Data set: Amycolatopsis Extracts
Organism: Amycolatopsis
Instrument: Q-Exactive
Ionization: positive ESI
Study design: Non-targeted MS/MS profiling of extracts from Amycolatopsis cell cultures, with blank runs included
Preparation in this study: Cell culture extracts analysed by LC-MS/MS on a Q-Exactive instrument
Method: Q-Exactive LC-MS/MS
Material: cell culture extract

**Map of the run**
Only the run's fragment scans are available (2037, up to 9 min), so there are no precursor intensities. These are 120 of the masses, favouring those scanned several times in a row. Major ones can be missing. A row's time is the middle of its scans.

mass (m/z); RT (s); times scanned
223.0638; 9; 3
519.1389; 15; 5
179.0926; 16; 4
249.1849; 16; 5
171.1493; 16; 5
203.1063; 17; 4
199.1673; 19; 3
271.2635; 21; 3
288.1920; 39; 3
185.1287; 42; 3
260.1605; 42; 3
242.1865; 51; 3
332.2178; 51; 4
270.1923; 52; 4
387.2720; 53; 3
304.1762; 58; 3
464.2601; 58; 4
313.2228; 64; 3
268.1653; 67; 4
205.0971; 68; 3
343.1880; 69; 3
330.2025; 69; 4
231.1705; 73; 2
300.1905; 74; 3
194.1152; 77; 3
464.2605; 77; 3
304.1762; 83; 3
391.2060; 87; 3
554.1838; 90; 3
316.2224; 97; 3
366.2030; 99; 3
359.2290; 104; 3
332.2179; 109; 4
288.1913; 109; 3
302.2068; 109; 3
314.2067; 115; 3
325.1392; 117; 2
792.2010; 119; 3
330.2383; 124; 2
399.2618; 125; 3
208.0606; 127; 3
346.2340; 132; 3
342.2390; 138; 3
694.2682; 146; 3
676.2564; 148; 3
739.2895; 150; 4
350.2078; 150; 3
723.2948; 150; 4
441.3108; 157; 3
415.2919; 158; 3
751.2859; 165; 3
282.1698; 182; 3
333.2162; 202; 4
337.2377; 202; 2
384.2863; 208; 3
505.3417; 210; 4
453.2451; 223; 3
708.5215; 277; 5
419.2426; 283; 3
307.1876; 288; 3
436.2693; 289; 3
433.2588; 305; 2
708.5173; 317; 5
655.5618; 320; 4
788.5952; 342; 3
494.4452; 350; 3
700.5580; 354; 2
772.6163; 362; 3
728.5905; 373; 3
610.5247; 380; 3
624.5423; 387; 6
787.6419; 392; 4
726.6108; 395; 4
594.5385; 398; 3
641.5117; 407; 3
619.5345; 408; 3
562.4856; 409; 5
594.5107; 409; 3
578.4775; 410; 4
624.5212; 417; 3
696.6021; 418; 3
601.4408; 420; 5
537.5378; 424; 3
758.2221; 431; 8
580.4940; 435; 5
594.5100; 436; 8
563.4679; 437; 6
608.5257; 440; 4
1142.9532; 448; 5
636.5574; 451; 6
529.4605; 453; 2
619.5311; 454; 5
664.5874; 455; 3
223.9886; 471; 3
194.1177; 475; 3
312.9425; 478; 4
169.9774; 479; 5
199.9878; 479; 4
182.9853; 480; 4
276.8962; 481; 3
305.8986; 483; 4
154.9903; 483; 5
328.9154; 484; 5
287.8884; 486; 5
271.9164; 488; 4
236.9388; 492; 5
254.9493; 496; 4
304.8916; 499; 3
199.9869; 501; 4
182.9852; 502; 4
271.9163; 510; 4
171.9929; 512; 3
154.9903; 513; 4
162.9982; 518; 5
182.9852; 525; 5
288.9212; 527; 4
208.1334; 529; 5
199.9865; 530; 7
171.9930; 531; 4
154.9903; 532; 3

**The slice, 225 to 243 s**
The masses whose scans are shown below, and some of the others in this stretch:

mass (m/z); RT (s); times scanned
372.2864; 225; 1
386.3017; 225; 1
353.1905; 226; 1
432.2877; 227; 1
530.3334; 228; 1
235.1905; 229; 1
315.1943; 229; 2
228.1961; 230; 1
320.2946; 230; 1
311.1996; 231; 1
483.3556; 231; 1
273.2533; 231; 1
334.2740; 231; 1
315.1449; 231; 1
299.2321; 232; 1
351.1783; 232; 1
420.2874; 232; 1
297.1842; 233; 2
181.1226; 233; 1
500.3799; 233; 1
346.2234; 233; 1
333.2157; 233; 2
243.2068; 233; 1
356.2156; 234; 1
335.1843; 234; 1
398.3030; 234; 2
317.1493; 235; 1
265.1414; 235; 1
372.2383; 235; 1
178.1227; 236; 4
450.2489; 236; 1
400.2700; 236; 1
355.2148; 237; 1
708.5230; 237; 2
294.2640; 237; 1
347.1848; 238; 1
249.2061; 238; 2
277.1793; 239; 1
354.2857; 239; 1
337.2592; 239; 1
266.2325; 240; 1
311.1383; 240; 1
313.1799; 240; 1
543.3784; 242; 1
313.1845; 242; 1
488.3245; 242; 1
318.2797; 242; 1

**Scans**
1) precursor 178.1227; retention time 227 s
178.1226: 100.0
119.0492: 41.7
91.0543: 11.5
The ion is C11H16NO+. (p = 1.00).
Annotated peaks:
178.1226 C11H16NO+ precursor
119.0492 C8H7O+ (loss of C3H9N)
91.0543 C7H7+ (loss of C4H9NO)

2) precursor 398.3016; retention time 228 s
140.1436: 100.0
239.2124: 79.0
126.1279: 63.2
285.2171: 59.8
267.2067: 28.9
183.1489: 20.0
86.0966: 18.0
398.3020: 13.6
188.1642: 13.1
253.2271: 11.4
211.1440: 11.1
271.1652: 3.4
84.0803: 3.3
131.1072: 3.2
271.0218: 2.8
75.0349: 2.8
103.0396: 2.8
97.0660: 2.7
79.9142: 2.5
Ion formula probably C21H40N3O4+. (p = 0.68).
Annotated peaks:
398.3020 C21H40N3O4+ precursor
285.2171 C15H29N2O3+
267.2067 C15H27N2O2+
253.2271 C15H29N2O+
239.2124 C14H27N2O+
211.1440 C11H19N2O2+
188.1642 C10H22NO2+
183.1489 C10H19N2O+
140.1436 C9H18N+
126.1279 C8H16N+
86.0966 C5H12N+

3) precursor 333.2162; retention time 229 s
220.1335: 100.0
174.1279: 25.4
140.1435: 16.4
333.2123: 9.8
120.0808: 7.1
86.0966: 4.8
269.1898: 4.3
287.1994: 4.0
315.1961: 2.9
Fragments with one fitting formula: 174.1279 C12H16N+, 140.1435 C9H18N+, 120.0808 C8H10N+. Formula candidates: C19H29N2O3+, score 0.47.

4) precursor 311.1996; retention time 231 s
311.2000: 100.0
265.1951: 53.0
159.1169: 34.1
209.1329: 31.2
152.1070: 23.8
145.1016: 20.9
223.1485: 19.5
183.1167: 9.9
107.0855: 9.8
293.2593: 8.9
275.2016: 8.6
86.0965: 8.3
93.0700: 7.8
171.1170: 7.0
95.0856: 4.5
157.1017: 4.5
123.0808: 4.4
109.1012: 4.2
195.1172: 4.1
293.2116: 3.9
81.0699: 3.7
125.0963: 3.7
Losses from the precursor: CH2O2 to 265.1951. Fragments with one fitting formula: 171.1170 C13H15+, 159.1169 C12H15+, 157.1017 C12H13+, 145.1016 C11H13+, 125.0963 C8H13O+, 123.0808 C8H11O+, 109.1012 C8H13+, 107.0855 C8H11+, 95.0856 C7H11+, 93.0700 C7H9+, 86.0965 C5H12N+, 81.0699 C6H9+. Possible markers: 86.0965 (leucine or isoleucine immonium).

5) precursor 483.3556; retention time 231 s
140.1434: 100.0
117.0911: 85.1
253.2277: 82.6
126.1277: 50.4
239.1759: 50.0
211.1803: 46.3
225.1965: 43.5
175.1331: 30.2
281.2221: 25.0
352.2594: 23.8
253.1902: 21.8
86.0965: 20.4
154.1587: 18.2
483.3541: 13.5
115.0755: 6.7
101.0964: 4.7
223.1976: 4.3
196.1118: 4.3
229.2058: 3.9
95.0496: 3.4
Fragments with one fitting formula: 154.1587 C10H20N+, 140.1434 C9H18N+, 126.1277 C8H16N+, 117.0911 C6H13O2+, 115.0755 C6H11O2+, 86.0965 C5H12N+. Possible markers: 86.0965 (leucine or isoleucine immonium). Formula candidates: C23H52N2O6P+, score 0.22.

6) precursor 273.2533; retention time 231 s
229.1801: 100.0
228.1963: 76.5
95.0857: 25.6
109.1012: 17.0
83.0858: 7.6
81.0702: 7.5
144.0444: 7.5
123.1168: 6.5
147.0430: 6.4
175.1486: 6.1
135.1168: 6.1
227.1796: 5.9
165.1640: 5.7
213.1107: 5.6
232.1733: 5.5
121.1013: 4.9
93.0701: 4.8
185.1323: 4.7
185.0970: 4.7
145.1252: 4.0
Losses from the precursor: C2H7N to 228.1963. Fragments with one fitting formula: 123.1168 C9H15+, 83.0858 C6H11+.

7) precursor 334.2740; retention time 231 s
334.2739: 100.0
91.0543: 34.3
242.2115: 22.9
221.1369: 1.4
Ion C21H36NO2+, likely [M]+ of C21H36NO2; structure open. (p = 0.92).
Chance of each structure for C21H36NO2 [M]+:
0.19 C[N+](C)(CCCCCCCCCCCC(=O)O)Cc1ccccc1 (in silico)
0.05 benzyl-(2-decoxy-2-oxoethyl)-dimethylazanium, CCCCCCCCCCOC(=O)C[N+](C)(C)Cc1ccccc1
0.76 other
Annotated peaks:
334.2739 C21H36NO2+ precursor
242.2115 C14H28NO2+ (loss of C7H8)
91.0543 C7H7+

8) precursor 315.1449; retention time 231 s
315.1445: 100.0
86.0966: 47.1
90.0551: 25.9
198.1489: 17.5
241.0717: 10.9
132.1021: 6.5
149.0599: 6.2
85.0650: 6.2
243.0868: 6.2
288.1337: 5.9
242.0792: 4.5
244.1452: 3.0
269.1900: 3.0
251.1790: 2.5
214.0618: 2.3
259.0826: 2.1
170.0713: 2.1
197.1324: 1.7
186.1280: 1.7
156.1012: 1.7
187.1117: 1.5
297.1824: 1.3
Losses from the precursor: HCN to 288.1337. Fragments with one fitting formula: 132.1021 C6H14NO2+, 90.0551 C3H8NO2+, 86.0966 C5H12N+, 85.0650 C5H9O+. Possible markers: 86.0966 (leucine or isoleucine immonium).

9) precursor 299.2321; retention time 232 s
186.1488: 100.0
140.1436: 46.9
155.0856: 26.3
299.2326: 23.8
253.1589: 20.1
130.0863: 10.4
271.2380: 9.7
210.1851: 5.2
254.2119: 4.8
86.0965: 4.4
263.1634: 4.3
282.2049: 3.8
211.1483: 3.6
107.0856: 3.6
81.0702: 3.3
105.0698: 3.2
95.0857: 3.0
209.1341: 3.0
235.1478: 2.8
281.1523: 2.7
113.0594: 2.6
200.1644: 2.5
Formula candidates: C16H31N2O3+, score 0.66. Top candidate: [M+H]+ of C16H30N2O3. If C16H31N2O3+: assigned ions: 271.2380 C15H31N2O2+, 254.2119 C15H28NO2+, 210.1851 C13H24NO+, 186.1488 C10H20NO2+, 155.0856 C12H11+, 140.1436 C9H18N+, 130.0863 C6H12NO2+, 86.0965 C5H12N+.

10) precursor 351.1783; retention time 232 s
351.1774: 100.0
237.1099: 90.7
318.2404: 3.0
The ion is C17H28NaO6+. (p = 0.95).
Annotated peaks:
351.1774 C17H28NaO6+ precursor
237.1099 C11H18NaO4+

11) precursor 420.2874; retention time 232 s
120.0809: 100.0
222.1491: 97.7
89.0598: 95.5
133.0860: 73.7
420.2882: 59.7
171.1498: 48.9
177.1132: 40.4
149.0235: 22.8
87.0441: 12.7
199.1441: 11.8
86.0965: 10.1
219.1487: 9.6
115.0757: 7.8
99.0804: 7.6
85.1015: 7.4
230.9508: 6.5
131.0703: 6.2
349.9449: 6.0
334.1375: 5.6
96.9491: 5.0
Fragments with one fitting formula: 171.1498 C9H19N2O+, 133.0860 C6H13O3+, 131.0703 C6H11O3+, 120.0809 C8H10N+, 115.0757 C6H11O2+, 99.0804 C6H11O+, 89.0598 C4H9O2+, 87.0441 C4H7O2+, 86.0965 C5H12N+, 85.1015 C6H13+. Possible markers: 133.0860 (polyethylene glycol unit), 120.0809 (phenylalanine immonium), 89.0598 (polyethylene glycol unit).

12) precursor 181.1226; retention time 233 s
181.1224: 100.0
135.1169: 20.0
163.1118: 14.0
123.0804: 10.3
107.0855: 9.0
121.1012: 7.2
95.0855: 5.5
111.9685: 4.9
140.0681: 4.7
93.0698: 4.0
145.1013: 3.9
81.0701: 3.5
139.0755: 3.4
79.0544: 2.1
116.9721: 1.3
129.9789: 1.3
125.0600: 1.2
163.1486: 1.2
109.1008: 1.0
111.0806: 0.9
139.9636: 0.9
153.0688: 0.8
Likely Dihydroactinidiolide, CC1(C)CCCC2(C)OC(=O)C=C12 or a close isomer (C11H16O2, [M+H]+). (p = 0.76). Likely class: Benzofurans.
Chance of each structure for C11H16O2 [M+H]+:
0.29 Dihydroactinidiolide, CC1(C)CCCC2(C)OC(=O)C=C12
0.71 other
Annotated peaks:
181.1224 C11H17O2+ precursor
163.1118 C11H15O+ (loss of H2O)
145.1013 C11H13+ (loss of 2 H2O)
139.0755 C8H11O2+ (loss of C3H6)
135.1169 C10H15+ (loss of CH2O2)
125.0600 C7H9O2+ (loss of C4H8)
123.0804 C8H11O+ (loss of C3H6O)
121.1012 C9H13+ (loss of C2H4O2)
111.0806 C7H11O+ (loss of C4H6O)
109.1008 C8H13+ (loss of C3H4O2)
107.0855 C8H11+ (loss of C3H6O2)
95.0855 C7H11+ (loss of C4H6O2)
93.0698 C7H9+ (loss of C4H8O2)
81.0701 C6H9+
79.0544 C6H7+

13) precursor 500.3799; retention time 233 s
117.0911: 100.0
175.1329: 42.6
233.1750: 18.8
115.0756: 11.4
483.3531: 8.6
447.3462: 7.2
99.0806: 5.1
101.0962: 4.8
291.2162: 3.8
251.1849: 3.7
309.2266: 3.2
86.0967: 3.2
Likely PPG (8), CC(O)COC(C)COC(C)COC(C)COC(C)COC(C)COC(C)COC(C)CO (C24H50O9, [M+NH4]+). (p = 0.77). Likely class: Organooxygen compounds.
Chance of each structure for C24H50O9 [M+NH4]+:
0.77 PPG (8), CC(O)COC(C)COC(C)COC(C)COC(C)COC(C)COC(C)COC(C)CO
0.05 OCCCOCCCOCCCOCCCOCCCOCCCOCCCOCCCO
0.04 CC(O)COC(C)COC(C)COC(C)COCC(C)OCC(C)OCC(C)OCC(C)O
0.14 other
Annotated peaks:
483.3531 C24H51O9+ (loss of NH3)
233.1750 C12H25O4+
175.1329 C9H19O3+
117.0911 C6H13O2+
115.0756 C6H11O2+
101.0962 C6H13O+
99.0806 C6H11O+

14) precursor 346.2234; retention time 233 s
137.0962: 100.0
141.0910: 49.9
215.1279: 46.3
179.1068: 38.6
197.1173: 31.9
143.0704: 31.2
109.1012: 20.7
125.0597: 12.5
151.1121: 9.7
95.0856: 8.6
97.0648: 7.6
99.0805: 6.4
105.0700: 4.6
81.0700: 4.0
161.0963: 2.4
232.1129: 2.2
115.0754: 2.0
The ion is C17H32NO6+. This ion alone may not settle the call. (p = 0.91).
Annotated peaks:
215.1279 C11H19O4+
197.1173 C11H17O3+
179.1068 C11H15O2+
151.1121 C10H15O+
143.0704 C7H11O3+
141.0910 C8H13O2+
137.0962 C9H13O+
125.0597 C7H9O2+
109.1012 C8H13+
105.0700 C8H9+
99.0805 C6H11O+
97.0648 C6H9O+
95.0856 C7H11+

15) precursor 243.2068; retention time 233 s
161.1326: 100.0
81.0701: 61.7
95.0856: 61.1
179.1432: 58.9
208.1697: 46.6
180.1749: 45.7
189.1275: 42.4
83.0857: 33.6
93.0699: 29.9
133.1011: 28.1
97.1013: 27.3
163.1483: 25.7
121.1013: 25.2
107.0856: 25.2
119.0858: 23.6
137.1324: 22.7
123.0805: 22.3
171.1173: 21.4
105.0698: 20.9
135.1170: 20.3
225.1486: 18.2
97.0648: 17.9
Ion formula probably C13H27N2O2+. This ion alone may not settle the call. (p = 0.89).
Annotated peaks:
208.1697 C13H22NO+ (loss of H2O + NH3)
180.1749 C12H22N+ (loss of CH5NO2)
179.1432 C12H19O+
163.1483 C12H19+
161.1326 C12H17+
137.1324 C10H17+
135.1170 C10H15+
133.1011 C10H13+
123.0805 C8H11O+
121.1013 C9H13+
119.0858 C9H11+
107.0856 C8H11+
105.0698 C8H9+
97.1013 C7H13+
97.0648 C6H9O+
95.0856 C7H11+
93.0699 C7H9+
83.0857 C6H11+
81.0701 C6H9+

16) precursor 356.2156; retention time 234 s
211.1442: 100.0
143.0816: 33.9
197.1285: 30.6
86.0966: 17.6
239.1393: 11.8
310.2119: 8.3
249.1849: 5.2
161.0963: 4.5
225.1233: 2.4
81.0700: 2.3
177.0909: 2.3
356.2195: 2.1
Ion formula probably C17H30N3O5+. (p = 0.76).
Annotated peaks:
356.2195 C17H30N3O5+ precursor
310.2119 C16H28N3O3+ (loss of CH2O2)
249.1849 C16H25O2+
239.1393 C12H19N2O3+
211.1442 C11H19N2O2+
197.1285 C10H17N2O2+
161.0963 C11H13O+
143.0816 C6H11N2O2+
86.0966 C5H12N+

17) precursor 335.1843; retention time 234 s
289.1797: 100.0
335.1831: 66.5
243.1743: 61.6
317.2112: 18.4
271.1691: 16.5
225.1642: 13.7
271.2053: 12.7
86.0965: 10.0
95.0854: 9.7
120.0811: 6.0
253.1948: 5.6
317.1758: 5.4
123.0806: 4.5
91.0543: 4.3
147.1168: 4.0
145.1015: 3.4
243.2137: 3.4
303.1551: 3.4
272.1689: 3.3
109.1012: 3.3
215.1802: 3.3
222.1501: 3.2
Losses from the precursor: CH2O2 to 289.1797, CH2O2 + H2O to 271.1691. Formula candidates: C19H27O5+, score 0.80. Top candidate: [M+H]+ of C19H26O5. If C19H27O5+: fragment formulas: 317.1758 C19H25O4+, 289.1797 C18H25O3+, 271.1691 C18H23O2+, 243.1743 C17H23O+, 225.1642 C17H21+, 123.0806 C8H11O+, 95.0854 C7H11+, 91.0543 C7H7+. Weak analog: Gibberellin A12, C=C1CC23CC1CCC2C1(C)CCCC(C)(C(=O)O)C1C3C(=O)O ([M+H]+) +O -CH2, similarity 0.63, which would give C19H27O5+.

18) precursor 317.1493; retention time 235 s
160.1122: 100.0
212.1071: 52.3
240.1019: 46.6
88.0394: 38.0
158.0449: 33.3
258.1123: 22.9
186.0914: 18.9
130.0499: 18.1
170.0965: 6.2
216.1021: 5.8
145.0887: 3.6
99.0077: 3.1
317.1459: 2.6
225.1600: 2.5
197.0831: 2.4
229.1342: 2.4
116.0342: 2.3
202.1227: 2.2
Ion formula probably C17H21N2O4+. (p = 0.51).
Annotated peaks:
258.1123 C15H16NO3+ (loss of C2H5NO)
240.1019 C15H14NO2+ (loss of C2H7NO2)
216.1021 C13H14NO2+
212.1071 C14H14NO+
186.0914 C12H12NO+
170.0965 C12H12N+
160.1122 C11H14N+
158.0449 C6H8NO4+
130.0499 C5H8NO3+
88.0394 C3H6NO2+

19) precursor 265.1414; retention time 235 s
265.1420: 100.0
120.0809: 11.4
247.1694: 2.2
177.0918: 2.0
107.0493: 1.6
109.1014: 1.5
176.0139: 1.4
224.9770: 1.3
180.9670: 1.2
Fragments with one fitting formula: 120.0809 C8H10N+, 109.1014 C8H13+. Possible markers: 120.0809 (phenylalanine immonium).

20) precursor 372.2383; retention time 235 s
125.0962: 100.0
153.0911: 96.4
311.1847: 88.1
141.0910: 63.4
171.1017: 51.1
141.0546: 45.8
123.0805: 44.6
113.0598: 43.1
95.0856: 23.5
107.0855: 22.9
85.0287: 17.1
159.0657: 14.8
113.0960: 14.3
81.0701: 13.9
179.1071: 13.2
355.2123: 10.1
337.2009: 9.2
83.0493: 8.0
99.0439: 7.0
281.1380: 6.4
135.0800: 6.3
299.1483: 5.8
The ion is C19H34NO6+. (p = 1.00).
Annotated peaks:
355.2123 C19H31O6+ (loss of NH3)
337.2009 C19H29O5+ (loss of H2O + NH3)
311.1847 C17H27O5+ (loss of C2H7NO)
299.1483 C15H23O6+ (loss of C4H11N)
179.1071 C11H15O2+
171.1017 C9H15O3+
159.0657 C7H11O4+
153.0911 C9H13O2+
141.0910 C8H13O2+
141.0546 C7H9O3+
135.0800 C9H11O+
125.0962 C8H13O+
123.0805 C8H11O+
113.0960 C7H13O+
113.0598 C6H9O2+
107.0855 C8H11+
99.0439 C5H7O2+
95.0856 C7H11+
85.0287 C4H5O2+
83.0493 C5H7O+
81.0701 C6H9+

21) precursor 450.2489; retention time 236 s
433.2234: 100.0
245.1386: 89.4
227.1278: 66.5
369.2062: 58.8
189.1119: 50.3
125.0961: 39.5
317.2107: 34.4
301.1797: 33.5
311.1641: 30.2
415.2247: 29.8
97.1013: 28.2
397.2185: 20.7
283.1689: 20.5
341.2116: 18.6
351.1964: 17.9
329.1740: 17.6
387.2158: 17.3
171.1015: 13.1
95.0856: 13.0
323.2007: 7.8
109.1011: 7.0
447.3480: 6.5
The ion is C24H36NO7+. (p = 1.00).
Annotated peaks:
433.2234 C24H33O7+ (loss of NH3)
387.2158 C23H31O5+ (loss of CH5NO2)
369.2062 C23H29O4+
351.1964 C23H27O3+
341.2116 C22H29O3+
329.1740 C20H25O4+
323.2007 C22H27O2+
317.2107 C20H29O3+
301.1797 C19H25O3+
283.1689 C19H23O2+
245.1386 C12H21O5+
227.1278 C12H19O4+
189.1119 C9H17O4+
171.1015 C9H15O3+
125.0961 C8H13O+
109.1011 C8H13+
97.1013 C7H13+
95.0856 C7H11+

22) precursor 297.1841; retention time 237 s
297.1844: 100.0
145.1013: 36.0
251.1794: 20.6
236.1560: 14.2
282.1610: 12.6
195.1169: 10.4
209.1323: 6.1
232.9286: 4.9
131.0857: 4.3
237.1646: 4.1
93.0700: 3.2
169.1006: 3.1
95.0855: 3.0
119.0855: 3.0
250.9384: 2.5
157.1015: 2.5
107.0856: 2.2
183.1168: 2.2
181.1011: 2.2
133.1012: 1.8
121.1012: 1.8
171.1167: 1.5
The ion is C20H25O2+. (p = 1.00). Likely class: Prenol lipids.
Annotated peaks:
297.1844 C20H25O2+ precursor
282.1610 C19H22O2+•
251.1794 C19H23+ (loss of CH2O2)
237.1646 C18H21+ (loss of C2H4O2)
236.1560 C18H20+•
209.1323 C16H17+ (loss of C4H8O2)
195.1169 C15H15+
183.1168 C14H15+
181.1011 C14H13+
171.1167 C13H15+
169.1006 C13H13+
157.1015 C12H13+
145.1013 C11H13+
133.1012 C10H13+
131.0857 C10H11+
121.1012 C9H13+
119.0855 C9H11+
107.0856 C8H11+
95.0855 C7H11+
93.0700 C7H9+

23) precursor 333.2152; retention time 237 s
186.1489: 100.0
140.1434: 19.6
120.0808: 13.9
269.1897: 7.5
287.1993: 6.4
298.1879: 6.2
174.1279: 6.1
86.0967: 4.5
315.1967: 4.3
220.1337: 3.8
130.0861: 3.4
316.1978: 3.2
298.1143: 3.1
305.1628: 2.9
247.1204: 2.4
Fragments with one fitting formula: 140.1434 C9H18N+, 120.0808 C8H10N+.

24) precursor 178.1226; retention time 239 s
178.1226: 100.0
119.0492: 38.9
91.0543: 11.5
The ion is C11H16NO+. (p = 1.00).
Annotated peaks:
178.1226 C11H16NO+ precursor
119.0492 C8H7O+ (loss of C3H9N)
91.0543 C7H7+ (loss of C4H9NO)

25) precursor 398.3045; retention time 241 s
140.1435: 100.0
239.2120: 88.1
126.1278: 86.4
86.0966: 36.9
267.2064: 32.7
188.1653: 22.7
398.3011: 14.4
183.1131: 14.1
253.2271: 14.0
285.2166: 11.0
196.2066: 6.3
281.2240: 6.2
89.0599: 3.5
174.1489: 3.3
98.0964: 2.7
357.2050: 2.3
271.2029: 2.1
Fragments with one fitting formula: 140.1435 C9H18N+, 126.1278 C8H16N+, 86.0966 C5H12N+. Possible markers: 86.0966 (leucine or isoleucine immonium).

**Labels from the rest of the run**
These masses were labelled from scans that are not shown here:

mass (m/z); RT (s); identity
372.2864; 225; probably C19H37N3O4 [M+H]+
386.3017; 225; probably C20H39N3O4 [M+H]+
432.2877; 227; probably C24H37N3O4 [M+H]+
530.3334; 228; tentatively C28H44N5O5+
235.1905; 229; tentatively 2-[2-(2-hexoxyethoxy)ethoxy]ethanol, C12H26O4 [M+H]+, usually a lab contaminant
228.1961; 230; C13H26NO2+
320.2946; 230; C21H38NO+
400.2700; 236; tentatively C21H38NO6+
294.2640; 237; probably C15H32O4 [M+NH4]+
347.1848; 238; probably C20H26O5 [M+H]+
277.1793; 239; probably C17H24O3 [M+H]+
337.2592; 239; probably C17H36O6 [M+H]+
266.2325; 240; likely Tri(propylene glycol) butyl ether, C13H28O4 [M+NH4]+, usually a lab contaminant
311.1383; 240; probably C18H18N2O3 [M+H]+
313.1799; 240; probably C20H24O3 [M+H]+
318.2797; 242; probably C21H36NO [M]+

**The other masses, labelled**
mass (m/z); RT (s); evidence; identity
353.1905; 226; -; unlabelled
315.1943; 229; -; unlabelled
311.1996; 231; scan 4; unlabelled
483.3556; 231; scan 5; unlabelled
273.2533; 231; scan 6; unlabelled
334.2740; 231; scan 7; probably C21H36NO2 [M]+
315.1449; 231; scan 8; unlabelled
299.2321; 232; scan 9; unlabelled
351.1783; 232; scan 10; C17H28NaO6+
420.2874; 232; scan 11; unlabelled
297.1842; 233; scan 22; C20H25O2+
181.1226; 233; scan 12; likely Dihydroactinidiolide or an isomer, C11H16O2 [M+H]+
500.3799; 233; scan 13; likely PPG (8), C24H50O9 [M+NH4]+, usually a lab contaminant
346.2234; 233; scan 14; probably C17H32NO6+
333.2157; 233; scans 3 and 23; unlabelled
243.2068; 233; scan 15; tentatively C13H27N2O2+
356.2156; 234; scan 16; tentatively C17H30N3O5+
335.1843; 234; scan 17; unlabelled
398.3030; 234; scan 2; tentatively C21H40N3O4+
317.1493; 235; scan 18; tentatively C17H21N2O4+
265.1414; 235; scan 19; unlabelled
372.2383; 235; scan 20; C19H34NO6+
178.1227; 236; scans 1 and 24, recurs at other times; C11H16NO+ (perhaps background, or a peak's tail)
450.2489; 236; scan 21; C24H36NO7+
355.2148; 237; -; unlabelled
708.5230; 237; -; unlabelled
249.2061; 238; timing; probably [M+H]+ of the molecule that gives 266.2325 (likely Tri(propylene glycol) butyl ether), usually a lab contaminant
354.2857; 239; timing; probably [M+NH4]+ of the molecule that gives 337.2592 (C17H36O6)
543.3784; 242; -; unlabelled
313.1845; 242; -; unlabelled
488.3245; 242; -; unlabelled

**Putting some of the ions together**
- At 239 s, 2 masses probably come from one molecule, C17H36O6: 337.2592 [M+H]+ and 354.2857 [M+NH4]+.
- At 240 s, 2 masses probably come from one molecule, likely Tri(propylene glycol) butyl ether (C13H28O4), usually a lab contaminant: 266.2325 [M+NH4]+ and 249.2061 [M+H]+.